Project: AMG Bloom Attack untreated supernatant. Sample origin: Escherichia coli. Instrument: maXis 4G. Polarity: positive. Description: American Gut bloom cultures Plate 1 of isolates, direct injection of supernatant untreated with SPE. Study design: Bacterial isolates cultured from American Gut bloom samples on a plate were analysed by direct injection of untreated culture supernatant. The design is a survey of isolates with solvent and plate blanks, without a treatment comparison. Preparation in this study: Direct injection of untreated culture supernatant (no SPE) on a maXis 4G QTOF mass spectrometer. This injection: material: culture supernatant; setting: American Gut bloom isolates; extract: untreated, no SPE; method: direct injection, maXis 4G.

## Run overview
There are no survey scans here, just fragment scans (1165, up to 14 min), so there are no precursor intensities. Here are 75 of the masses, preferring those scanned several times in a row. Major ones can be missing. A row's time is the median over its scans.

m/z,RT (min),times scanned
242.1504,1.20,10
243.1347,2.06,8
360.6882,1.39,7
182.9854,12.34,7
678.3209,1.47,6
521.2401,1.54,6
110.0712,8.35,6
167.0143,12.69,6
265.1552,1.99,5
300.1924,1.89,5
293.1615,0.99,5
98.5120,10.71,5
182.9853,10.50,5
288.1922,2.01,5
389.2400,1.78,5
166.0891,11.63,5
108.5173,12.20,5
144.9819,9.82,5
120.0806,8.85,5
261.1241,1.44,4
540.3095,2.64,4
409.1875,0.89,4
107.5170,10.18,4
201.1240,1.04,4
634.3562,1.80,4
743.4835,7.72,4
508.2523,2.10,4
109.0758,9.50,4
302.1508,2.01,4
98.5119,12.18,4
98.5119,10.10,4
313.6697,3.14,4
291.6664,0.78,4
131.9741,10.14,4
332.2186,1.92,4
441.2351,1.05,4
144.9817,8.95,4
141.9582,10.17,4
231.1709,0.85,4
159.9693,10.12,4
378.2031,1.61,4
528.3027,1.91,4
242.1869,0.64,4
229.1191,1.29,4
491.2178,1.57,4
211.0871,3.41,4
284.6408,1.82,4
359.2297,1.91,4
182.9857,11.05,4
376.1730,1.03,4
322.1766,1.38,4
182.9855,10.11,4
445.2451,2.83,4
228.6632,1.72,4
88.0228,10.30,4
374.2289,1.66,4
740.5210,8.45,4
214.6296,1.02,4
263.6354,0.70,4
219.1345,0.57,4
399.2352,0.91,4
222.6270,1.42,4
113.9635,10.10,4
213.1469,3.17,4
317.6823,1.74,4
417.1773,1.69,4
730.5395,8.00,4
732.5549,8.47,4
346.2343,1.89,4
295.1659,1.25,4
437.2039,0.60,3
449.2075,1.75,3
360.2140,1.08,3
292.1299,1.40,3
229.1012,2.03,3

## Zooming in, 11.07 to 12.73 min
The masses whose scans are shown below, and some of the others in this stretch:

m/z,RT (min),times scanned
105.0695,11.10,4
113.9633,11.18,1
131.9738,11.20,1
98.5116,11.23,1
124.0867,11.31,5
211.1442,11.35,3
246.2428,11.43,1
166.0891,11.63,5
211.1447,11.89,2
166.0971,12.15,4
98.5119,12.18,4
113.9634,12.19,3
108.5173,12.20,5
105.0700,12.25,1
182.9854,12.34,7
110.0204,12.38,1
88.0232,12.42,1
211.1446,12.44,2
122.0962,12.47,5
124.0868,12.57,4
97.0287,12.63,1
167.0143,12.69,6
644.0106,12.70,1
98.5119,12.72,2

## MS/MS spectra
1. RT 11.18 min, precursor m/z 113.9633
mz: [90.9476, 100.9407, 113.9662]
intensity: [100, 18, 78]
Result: Probably not a sample metabolite as such: iron adduct ion, FeC2H4NO+. A better scan would help confirm this.

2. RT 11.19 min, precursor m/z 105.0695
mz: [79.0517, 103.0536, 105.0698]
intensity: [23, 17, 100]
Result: The ion is C8H9+. A better scan would help confirm this.

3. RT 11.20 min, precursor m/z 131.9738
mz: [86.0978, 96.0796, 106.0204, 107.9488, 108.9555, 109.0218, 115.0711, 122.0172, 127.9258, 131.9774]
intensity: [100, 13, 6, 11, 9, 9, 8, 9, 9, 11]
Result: Probably not a sample metabolite as such: iron adduct ion, FeC2H6NO2+. A better scan would help confirm this.

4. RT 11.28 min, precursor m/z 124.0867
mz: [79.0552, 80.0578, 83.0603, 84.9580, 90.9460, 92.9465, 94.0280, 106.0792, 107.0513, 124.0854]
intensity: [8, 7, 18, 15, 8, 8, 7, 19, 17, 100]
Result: The ion is C6H10N3+. A better scan would help confirm this.

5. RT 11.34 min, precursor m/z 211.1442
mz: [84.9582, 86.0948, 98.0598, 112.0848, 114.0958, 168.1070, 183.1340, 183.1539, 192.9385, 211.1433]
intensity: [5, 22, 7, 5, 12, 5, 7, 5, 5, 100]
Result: Tentative composition C11H19N2O2+.

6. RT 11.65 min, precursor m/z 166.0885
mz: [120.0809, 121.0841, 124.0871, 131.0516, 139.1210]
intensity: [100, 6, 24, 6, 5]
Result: No confident match or formula.

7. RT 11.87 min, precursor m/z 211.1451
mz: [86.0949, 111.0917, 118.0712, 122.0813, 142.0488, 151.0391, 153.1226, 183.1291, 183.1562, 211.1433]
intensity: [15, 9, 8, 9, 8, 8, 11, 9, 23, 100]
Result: The ion is C11H19N2O2+. A better scan would help confirm this.

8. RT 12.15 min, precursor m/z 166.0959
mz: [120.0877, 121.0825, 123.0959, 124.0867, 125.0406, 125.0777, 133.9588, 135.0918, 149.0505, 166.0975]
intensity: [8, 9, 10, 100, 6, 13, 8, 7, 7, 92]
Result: Small ions: 135.0918 C8H11N2+, 124.0867 C6H10N3+.

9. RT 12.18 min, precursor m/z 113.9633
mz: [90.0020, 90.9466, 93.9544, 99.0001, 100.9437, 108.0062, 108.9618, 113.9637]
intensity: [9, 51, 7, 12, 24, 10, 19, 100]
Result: Likely inorganic or metal-containing ion.

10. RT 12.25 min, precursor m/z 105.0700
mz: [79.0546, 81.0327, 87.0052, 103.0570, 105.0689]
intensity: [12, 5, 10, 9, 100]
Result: The ion is C8H9+.

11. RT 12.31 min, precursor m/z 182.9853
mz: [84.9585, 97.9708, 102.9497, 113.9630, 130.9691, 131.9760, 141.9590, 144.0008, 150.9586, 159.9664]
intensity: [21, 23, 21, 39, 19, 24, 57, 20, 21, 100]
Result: Likely inorganic or metal-containing ion.

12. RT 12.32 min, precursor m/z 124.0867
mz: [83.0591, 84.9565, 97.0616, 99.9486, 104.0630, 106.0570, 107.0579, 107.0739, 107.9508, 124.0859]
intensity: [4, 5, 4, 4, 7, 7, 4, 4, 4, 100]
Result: Tentative composition C6H10N3+. A better scan would help confirm this.

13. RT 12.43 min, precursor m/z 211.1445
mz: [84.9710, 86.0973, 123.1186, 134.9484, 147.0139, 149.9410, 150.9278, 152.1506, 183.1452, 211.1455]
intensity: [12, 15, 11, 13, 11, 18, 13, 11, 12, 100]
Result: Likely formula C11H18N2O2 ([M+H]+, ion C11H19N2O2+).

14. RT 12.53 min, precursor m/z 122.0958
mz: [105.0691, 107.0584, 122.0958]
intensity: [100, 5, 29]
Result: Neutral losses: NH3 to 105.0691. Small ions: 105.0691 C8H9+.

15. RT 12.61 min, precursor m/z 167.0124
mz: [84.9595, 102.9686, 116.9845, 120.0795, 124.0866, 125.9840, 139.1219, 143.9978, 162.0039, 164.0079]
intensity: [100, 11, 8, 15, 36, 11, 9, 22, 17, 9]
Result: Probably not a sample metabolite as such: calcium adduct ion, CaC5H7N2O2+.

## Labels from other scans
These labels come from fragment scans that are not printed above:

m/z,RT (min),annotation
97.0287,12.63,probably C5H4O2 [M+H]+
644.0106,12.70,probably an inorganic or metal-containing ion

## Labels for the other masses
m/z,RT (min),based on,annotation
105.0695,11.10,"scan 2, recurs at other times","probably C8H9+ (perhaps background, or a peak's tail)"
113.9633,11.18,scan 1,probably an iron adduct ion
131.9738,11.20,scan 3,probably an iron adduct ion
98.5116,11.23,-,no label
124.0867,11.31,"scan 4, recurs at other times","probably C6H10N3+ (perhaps background, or a peak's tail)"
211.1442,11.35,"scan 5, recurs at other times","tentatively C11H19N2O2+ (perhaps background, or a peak's tail)"
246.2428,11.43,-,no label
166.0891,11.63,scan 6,no label
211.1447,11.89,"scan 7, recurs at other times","probably C11H19N2O2+ (perhaps background, or a peak's tail)"
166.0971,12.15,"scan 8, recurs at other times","no label (perhaps background, or a peak's tail)"
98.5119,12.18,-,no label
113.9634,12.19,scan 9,probably an inorganic or metal-containing ion
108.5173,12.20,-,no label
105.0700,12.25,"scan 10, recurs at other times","probably C8H9+ (perhaps background, or a peak's tail)"
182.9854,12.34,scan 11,probably an inorganic or metal-containing ion
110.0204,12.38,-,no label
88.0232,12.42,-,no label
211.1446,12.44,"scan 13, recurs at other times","probably C11H18N2O2 [M+H]+ (perhaps background, or a peak's tail)"
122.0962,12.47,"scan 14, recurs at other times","no label (perhaps background, or a peak's tail)"
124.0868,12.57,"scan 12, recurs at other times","tentatively C6H10N3+ (perhaps background, or a peak's tail)"
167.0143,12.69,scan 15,probably a calcium adduct ion
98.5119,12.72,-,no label